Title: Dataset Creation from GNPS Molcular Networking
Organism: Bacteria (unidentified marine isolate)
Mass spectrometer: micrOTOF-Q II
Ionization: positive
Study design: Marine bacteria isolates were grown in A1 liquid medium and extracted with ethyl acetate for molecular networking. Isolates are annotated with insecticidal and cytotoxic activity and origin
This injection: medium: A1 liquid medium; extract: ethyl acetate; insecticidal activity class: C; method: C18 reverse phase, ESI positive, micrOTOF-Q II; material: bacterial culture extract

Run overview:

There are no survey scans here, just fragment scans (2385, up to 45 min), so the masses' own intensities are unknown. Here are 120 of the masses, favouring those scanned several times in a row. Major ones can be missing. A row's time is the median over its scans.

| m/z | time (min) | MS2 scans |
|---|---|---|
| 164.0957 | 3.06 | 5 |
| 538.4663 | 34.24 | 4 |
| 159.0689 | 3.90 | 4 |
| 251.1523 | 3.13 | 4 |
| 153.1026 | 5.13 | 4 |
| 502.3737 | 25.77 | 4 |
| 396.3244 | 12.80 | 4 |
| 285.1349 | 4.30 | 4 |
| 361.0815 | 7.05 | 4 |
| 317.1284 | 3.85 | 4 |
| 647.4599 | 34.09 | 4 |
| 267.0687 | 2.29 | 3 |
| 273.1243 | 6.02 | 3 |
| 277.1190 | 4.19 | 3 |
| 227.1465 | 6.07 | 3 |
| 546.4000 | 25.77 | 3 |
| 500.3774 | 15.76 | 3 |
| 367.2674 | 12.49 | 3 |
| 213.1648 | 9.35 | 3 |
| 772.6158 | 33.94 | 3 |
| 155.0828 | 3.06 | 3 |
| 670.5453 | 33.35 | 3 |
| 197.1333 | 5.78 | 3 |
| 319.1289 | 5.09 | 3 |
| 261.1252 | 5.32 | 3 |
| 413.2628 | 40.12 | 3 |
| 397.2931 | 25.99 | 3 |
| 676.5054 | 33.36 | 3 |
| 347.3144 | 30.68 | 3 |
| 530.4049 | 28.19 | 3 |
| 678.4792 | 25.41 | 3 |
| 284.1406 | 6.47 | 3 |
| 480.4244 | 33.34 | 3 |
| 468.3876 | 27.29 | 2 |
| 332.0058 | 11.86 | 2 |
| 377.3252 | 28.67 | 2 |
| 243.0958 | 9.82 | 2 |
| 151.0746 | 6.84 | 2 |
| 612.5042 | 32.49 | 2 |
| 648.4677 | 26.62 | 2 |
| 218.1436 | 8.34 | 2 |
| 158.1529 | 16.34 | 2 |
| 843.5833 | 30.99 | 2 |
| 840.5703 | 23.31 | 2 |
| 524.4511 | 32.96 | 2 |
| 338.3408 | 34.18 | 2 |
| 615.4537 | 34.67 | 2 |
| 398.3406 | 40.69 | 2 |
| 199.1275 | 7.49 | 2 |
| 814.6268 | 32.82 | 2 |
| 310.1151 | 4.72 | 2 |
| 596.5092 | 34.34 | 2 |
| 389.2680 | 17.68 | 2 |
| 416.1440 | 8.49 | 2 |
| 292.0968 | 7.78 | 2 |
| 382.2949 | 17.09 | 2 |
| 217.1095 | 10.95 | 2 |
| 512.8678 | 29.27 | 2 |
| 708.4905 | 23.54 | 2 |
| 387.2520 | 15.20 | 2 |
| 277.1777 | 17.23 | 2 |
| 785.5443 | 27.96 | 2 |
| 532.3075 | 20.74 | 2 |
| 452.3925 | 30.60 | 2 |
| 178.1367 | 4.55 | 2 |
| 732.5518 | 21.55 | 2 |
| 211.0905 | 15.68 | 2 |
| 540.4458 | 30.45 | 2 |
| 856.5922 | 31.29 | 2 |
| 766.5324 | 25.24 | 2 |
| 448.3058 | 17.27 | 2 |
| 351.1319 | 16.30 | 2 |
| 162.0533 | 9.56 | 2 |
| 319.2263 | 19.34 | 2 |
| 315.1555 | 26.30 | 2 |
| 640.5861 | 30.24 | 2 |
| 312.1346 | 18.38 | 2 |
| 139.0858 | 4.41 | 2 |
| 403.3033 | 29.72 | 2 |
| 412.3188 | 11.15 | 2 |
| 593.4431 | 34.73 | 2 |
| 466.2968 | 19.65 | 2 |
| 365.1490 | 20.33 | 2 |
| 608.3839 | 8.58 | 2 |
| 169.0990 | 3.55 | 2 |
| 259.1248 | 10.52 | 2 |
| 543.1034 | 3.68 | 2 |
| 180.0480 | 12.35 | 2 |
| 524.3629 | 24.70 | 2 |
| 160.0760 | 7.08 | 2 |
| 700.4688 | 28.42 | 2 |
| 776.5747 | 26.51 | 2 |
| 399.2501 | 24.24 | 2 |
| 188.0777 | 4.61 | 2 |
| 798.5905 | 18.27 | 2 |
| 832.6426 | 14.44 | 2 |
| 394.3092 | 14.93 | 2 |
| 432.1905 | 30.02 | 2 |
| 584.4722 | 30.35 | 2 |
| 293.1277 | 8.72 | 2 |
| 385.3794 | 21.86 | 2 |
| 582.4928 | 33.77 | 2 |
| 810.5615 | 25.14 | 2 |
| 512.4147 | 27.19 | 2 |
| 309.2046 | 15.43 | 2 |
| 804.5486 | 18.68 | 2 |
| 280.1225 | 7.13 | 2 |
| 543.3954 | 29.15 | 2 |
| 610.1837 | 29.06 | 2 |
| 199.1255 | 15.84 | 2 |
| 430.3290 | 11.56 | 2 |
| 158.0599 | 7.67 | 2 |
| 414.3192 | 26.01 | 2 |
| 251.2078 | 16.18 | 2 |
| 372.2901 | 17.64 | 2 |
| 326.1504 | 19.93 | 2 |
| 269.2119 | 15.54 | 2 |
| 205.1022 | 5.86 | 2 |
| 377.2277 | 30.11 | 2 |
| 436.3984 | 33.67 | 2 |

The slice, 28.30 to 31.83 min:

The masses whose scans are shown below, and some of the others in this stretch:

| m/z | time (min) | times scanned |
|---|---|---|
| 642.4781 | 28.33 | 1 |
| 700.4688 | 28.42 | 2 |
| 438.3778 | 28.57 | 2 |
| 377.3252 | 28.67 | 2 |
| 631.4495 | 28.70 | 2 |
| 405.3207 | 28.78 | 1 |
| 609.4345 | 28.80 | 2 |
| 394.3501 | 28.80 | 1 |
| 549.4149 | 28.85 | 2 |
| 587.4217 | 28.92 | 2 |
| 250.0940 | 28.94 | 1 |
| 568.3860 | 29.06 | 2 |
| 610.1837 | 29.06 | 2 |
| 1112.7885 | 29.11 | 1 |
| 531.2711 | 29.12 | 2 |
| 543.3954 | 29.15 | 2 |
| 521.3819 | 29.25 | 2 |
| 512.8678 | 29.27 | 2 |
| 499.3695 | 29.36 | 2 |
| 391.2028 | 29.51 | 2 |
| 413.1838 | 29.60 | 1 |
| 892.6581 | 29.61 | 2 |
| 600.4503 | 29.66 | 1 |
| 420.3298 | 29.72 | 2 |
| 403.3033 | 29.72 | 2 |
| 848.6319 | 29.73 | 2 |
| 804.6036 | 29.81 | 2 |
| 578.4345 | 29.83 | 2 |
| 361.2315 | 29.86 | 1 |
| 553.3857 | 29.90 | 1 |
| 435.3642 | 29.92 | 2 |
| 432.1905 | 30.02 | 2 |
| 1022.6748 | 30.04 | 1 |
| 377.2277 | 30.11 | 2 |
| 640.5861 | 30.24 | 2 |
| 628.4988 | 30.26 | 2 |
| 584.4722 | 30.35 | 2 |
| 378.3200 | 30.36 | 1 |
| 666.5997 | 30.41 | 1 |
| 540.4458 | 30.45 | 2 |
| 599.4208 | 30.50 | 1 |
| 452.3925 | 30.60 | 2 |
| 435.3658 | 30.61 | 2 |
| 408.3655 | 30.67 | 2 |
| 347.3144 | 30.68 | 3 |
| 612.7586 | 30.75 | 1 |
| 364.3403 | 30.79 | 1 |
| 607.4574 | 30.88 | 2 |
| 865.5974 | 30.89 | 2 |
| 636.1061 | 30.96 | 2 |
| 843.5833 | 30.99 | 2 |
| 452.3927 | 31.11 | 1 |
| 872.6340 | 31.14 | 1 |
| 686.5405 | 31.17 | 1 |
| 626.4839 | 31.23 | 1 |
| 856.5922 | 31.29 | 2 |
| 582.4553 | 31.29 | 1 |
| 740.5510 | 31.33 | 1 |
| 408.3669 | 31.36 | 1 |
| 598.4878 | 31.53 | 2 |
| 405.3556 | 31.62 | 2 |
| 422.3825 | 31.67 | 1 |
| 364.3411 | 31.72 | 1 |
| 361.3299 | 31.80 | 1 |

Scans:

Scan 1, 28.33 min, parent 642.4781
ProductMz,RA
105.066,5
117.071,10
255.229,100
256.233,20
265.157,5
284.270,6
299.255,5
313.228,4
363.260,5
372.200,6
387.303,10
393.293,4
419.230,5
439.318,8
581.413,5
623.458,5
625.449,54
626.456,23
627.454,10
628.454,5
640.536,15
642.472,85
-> Tentatively CCCCCCCCCCCCCC(=O)OCCOCCOCCOCCOCCOCCOCCOCCOCCO or a related isomer (C32H64O11, [M+NH4]+).
Assigned peaks:
255.229 C16H31O2+
265.157 C19H21O+
299.255 C18H35O3+
625.449 C32H65O11+ (loss of NH3)
642.472 precursor

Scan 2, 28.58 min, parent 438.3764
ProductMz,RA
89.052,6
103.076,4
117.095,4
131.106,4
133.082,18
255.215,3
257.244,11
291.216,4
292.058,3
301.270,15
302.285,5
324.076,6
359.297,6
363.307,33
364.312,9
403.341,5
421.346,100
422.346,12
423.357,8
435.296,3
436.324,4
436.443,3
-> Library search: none. Tentative formulas, best first: C27H52NOS+, score 0.17. Mass differences fit NH3 to 421.346.

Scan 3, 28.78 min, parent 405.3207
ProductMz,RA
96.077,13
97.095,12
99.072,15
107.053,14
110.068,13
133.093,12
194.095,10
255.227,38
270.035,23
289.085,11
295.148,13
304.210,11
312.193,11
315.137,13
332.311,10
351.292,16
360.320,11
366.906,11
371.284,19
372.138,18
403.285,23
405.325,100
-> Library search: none. No confident formula.

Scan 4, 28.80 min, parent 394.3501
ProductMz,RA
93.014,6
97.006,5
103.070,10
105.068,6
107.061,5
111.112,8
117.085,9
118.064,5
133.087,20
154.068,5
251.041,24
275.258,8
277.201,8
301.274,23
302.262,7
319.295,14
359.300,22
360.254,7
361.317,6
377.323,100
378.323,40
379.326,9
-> Tentative composition C21H48NO5+. The call may need more than this one scan.

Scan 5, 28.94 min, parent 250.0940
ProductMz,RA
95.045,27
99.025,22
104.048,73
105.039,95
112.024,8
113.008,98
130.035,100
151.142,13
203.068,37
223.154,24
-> Likely 1-(4-nitro-2,1,3-benzoxadiazol-7-yl)pyrrolidin-3-amine, NC1CCN(c2ccc([N+](=O)[O-])c3nonc23)C1 (C10H11N5O3, [M+H]+).
Possible structures for C10H11N5O3 [M+H]+ (probability):
0.72 1-(4-nitro-2,1,3-benzoxadiazol-7-yl)pyrrolidin-3-amine, NC1CCN(c2ccc([N+](=O)[O-])c3nonc23)C1
0.28 something else
Assigned peaks:
104.048 C7H6N+ (loss of C3H6N4O3)

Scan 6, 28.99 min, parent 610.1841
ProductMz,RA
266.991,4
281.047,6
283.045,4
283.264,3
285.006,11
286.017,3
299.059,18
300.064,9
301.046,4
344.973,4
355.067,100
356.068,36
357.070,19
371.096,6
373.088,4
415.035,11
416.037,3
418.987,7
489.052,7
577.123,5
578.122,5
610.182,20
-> Likely siloxane background ion.

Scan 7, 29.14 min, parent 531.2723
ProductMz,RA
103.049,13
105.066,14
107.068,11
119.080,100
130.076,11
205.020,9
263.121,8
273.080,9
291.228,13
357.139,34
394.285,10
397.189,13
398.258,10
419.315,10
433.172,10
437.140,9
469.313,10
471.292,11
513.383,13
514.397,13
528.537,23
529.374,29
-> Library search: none. No confident formula. By mass alone: 119.080 C4H11N2O2+, 103.049 C3H7N2O2+.

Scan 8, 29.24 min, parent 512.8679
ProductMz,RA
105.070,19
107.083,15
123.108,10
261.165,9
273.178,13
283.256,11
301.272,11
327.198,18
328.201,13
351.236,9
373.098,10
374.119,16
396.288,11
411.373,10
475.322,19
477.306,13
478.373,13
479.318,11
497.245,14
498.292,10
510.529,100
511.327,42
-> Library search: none. No confident formula. By mass alone: 105.070 C8H9+.

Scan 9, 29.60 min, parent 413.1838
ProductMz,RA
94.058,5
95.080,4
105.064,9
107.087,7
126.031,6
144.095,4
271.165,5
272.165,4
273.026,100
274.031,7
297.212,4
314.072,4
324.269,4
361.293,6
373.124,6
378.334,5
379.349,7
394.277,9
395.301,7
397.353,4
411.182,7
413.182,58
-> [M+Na]+ of C22H31O4P; best candidate, uncertain: Isodecyl diphenyl phosphate, CC(C)CCCCCCCOP(=O)(Oc1ccccc1)Oc1ccccc1.
Possible structures for C22H31O4P [M+Na]+ (probability):
0.56 Isodecyl diphenyl phosphate, CC(C)CCCCCCCOP(=O)(Oc1ccccc1)Oc1ccccc1
0.44 something else
Assigned peaks:
273.026 C12H11NaO4P+ (loss of C10H20)
413.182 precursor

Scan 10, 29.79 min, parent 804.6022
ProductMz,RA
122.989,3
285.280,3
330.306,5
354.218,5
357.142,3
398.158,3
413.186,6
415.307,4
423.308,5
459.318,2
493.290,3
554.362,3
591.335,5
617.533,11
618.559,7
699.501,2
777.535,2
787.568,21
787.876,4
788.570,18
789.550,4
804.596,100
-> Tentative composition C40H86NO14+. This scan alone may not settle the call.

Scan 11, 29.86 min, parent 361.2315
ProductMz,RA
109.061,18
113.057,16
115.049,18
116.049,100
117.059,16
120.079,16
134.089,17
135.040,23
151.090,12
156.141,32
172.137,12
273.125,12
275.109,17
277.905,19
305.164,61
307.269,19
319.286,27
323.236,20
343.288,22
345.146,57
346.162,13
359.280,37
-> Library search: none. No confident formula. By mass alone: 116.049 C8H6N+, 115.049 C4H7N2O2+.

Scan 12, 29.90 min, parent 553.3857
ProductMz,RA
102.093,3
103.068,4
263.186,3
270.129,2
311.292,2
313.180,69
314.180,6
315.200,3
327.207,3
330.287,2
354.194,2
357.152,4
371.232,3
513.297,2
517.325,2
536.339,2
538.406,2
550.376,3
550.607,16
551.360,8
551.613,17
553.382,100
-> Tentatively vitamin e succinate, Cc1c(C)c2c(c(C)c1OC(=O)CCC(=O)O)CCC(C)(CCCC(C)CCCC(C)CCCC(C)C)O2 or a related isomer (C33H54O5, [M+Na]+).
Assigned peaks:
313.180 C20H25O3+
553.382 precursor

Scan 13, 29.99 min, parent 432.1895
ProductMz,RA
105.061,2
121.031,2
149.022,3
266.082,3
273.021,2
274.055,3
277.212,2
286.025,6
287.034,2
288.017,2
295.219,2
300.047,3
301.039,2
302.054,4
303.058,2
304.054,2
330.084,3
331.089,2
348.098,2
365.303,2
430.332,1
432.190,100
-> Tentative composition C23H27N3NaO4+.

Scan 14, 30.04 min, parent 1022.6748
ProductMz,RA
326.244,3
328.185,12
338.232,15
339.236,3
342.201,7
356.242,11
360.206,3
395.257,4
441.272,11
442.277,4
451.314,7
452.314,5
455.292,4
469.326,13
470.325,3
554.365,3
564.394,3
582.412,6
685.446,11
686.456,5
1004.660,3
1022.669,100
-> Likely formula C52H91N7O13 ([M+H]+, ion C52H92N7O13+).
Possible structures for C52H91N7O13 [M+H]+ (probability):
0.09 CCC(C)C1NC(=O)C(CC(C)C)NC(=O)C(CC(=O)O)NC(=O)C(C(C)C)NC(=O)C(CC(C)C)NC(=O)C(CC(C)C)NC(=O)C(CCC(=O)O)NC(=O)CC(CCCCCCCCC(C)C)OC1=O
0.07 Surfactin B, CC(C)CCCCCCCCC1CC(=O)NC(CCC(=O)O)C(=O)NC(CC(C)C)C(=O)NC(CC(C)C)C(=O)NC(C(C)C)C(=O)NC(CC(=O)O)C(=O)NC(CC(C)C)C(=O)NC(CC(C)C)C(=O)O1
0.03 Surfactin, CCCCCCCCCCCC1CC(=O)NC(CCC(=O)O)C(=O)NC(CC(C)C)C(=O)NC(CC(C)C)C(=O)NC(C(C)C)C(=O)NC(CC(=O)O)C(=O)NC(CC(C)C)C(=O)NC(CC(C)C)C(=O)O1
0.81 something else
Assigned peaks:
1004.660 C52H90N7O12+ (loss of H2O)
1022.669 precursor

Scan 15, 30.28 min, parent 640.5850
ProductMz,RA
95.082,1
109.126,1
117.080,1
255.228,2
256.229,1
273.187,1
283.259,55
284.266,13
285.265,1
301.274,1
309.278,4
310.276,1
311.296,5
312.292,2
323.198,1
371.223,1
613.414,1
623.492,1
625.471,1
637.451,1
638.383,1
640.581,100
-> Tentative composition C39H78NO5+. This scan alone may not settle the call.

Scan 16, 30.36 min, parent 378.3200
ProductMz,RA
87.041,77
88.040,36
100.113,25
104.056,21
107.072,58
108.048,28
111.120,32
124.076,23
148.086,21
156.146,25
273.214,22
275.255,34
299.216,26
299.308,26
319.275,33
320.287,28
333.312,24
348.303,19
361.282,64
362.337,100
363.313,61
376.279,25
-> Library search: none. No confident formula. By mass alone: 124.076 C7H10NO+, 88.040 C3H6NO2+.

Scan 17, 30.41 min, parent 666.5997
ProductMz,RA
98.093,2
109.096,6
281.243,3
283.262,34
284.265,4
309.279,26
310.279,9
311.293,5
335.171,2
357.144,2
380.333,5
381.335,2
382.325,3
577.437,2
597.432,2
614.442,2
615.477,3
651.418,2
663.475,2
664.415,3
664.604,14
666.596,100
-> Likely formula C41H76O5 ([M+NH4]+, ion C41H80NO5+).
Assigned peaks:
283.262 C18H35O2+
309.279 C20H37O2+
311.293 C20H39O2+
666.596 precursor

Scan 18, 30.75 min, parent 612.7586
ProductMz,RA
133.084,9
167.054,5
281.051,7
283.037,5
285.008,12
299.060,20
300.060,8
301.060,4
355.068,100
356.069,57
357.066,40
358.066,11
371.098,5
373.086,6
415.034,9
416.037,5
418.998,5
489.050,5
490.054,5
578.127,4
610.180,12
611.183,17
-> Likely siloxane background ion.

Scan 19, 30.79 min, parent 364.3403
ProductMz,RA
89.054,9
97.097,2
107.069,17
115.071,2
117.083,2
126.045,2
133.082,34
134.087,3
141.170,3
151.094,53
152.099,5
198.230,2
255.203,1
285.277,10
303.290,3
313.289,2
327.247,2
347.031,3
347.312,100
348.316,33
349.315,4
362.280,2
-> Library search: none. No confident formula. Mass differences fit NH3 to 347.312. By mass alone: 107.069 C4H11O3+.

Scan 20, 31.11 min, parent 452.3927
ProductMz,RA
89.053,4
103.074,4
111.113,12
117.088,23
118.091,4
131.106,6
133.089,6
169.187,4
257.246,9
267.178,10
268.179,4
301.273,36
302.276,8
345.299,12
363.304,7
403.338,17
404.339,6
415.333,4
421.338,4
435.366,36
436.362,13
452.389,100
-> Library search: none. No confident formula. Mass differences fit NH3 to 435.366.

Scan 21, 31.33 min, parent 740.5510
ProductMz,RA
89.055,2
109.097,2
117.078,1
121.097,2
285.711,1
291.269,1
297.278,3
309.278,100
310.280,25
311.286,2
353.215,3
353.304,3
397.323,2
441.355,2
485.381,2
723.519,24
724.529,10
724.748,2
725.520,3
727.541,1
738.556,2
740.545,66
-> Likely formula C38H74O12 ([M+NH4]+, ion C38H78NO12+).
Possible structures for C38H74O12 [M+NH4]+ (probability):
0.22 CCCCCCCCC=CCCCCCCCC(=O)OCCOCCOCCOCCOCCOCCOCCOCCOCCOCCO (in silico)
0.78 something else
Assigned peaks:
309.278 C20H37O2+
723.519 C38H75O12+ (loss of NH3)
740.545 precursor

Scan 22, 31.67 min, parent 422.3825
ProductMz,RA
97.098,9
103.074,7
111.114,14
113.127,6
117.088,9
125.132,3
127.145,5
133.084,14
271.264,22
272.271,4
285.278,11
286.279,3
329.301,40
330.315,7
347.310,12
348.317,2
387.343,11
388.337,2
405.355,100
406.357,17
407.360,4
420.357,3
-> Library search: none. No confident formula. Mass differences fit NH3 to 405.355, H2O + NH3 to 387.343.

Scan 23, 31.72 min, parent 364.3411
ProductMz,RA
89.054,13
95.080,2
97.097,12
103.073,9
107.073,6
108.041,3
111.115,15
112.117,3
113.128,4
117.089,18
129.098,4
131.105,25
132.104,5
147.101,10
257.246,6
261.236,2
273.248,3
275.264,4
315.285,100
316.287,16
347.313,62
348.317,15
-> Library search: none. No confident formula. Mass differences fit NH3 to 347.313. By mass alone: 111.115 C8H15+.

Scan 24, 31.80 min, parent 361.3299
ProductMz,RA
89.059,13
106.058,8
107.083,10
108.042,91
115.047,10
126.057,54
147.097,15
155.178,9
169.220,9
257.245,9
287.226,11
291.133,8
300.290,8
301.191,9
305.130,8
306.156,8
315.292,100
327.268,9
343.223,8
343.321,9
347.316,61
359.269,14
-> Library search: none. No confident formula. By mass alone: 155.178 C11H23+, 89.059 C4H9O2+.

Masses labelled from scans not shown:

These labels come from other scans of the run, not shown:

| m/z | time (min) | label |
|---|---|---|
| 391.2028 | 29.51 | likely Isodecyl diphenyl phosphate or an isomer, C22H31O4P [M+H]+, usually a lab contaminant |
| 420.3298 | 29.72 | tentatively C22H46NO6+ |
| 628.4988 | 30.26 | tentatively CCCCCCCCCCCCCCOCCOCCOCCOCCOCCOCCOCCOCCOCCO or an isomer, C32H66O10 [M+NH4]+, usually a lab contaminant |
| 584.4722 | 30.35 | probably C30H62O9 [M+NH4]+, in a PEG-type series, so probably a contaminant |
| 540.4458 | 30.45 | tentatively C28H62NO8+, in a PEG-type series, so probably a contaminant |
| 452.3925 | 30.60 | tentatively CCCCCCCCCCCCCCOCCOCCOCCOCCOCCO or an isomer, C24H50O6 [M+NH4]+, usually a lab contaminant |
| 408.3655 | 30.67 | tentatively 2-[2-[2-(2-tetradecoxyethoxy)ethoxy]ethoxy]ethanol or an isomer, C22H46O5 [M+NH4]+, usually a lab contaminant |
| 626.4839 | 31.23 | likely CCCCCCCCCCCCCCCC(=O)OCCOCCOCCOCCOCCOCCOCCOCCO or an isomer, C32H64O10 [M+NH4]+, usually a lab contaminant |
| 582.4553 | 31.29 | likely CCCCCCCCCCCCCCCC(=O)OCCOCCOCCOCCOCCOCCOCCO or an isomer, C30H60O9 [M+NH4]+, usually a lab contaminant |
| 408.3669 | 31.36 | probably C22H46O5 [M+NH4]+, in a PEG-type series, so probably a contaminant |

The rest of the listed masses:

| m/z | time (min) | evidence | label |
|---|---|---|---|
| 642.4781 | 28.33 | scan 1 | tentatively CCCCCCCCCCCCCC(=O)OCCOCCOCCOCCOCCOCCOCCOCCOCCO or an isomer, C32H64O11 [M+NH4]+, usually a lab contaminant |
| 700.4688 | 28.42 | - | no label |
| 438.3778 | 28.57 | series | likely a PEG-type polymer or detergent, one of a series with steps of C2H4O |
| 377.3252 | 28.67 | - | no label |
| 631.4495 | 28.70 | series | likely a PEG-type polymer or detergent, one of a series with steps of C2H4O |
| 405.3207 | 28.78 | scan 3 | no label |
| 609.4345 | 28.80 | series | likely a PEG-type polymer or detergent, one of a series with steps of C2H4O |
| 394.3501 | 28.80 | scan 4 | tentatively C21H48NO5+, in a PEG-type series, so probably a contaminant |
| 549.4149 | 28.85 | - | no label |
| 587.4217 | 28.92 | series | likely a PEG-type polymer or detergent, one of a series with steps of C2H4O |
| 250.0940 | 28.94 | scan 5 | likely 1-(4-nitro-2,1,3-benzoxadiazol-7-yl)pyrrolidin-3-amine, C10H11N5O3 [M+H]+ |
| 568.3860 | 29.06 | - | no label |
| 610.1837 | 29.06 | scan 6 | probably a siloxane background ion |
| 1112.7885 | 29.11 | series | likely a PEG-type polymer or detergent, one of a series with steps of C2H4O |
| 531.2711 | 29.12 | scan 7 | no label |
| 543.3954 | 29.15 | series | likely a PEG-type polymer or detergent, one of a series with steps of C2H4O |
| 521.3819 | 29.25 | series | likely a PEG-type polymer or detergent, one of a series with steps of C2H4O |
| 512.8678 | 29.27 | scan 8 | no label |
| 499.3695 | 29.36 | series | likely a PEG-type polymer or detergent, one of a series with steps of C2H4O |
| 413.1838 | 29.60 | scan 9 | tentatively Isodecyl diphenyl phosphate, C22H31O4P [M+Na]+, usually a lab contaminant |
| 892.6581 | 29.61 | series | likely a PEG-type polymer or detergent, one of a series with steps of C2H4O |
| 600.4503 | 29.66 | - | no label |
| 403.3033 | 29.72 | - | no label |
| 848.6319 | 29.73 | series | likely a PEG-type polymer or detergent, one of a series with steps of C2H4O |
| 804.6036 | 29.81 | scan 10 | tentatively C40H86NO14+, in a PEG-type series, so probably a contaminant |
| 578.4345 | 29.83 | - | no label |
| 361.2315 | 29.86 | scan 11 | no label |
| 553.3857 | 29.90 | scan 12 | tentatively vitamin e succinate or an isomer, C33H54O5 [M+Na]+ |
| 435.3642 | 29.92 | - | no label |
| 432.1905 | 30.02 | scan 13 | tentatively C23H27N3NaO4+ |
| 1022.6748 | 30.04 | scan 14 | probably C52H91N7O13 [M+H]+ |
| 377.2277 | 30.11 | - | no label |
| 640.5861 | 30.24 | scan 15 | tentatively C39H78NO5+ |
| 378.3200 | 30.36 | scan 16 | no label |
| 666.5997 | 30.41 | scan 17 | probably C41H76O5 [M+NH4]+ |
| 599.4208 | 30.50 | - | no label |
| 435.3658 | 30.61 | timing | probably [M+H]+ of the molecule that gives 452.3925 (tentatively CCCCCCCCCCCCCCOCCOCCOCCOCCOCCO or an isomer), usually a lab contaminant |
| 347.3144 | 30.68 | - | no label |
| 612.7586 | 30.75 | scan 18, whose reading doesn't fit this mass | no label |
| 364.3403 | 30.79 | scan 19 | no label |
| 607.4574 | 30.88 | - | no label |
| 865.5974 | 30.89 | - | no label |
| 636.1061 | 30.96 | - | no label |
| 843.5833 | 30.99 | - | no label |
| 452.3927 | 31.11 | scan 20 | no label |
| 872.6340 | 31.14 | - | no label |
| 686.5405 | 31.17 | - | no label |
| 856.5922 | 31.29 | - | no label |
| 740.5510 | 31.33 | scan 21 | probably C38H74O12 [M+NH4]+ |
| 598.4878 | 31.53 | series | likely a PEG-type polymer or detergent, one of a series with steps of C2H4O |
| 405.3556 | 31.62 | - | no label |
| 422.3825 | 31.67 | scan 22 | no label |
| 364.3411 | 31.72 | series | likely a PEG-type polymer or detergent, one of a series with steps of C2H4O |
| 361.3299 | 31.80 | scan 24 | no label |

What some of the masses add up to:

- At 30.60 min, 2 masses probably come from one molecule, tentatively CCCCCCCCCCCCCCOCCOCCOCCOCCOCCO or an isomer (C24H50O6), usually a lab contaminant: 452.3925 [M+NH4]+ and 435.3658 [M+H]+.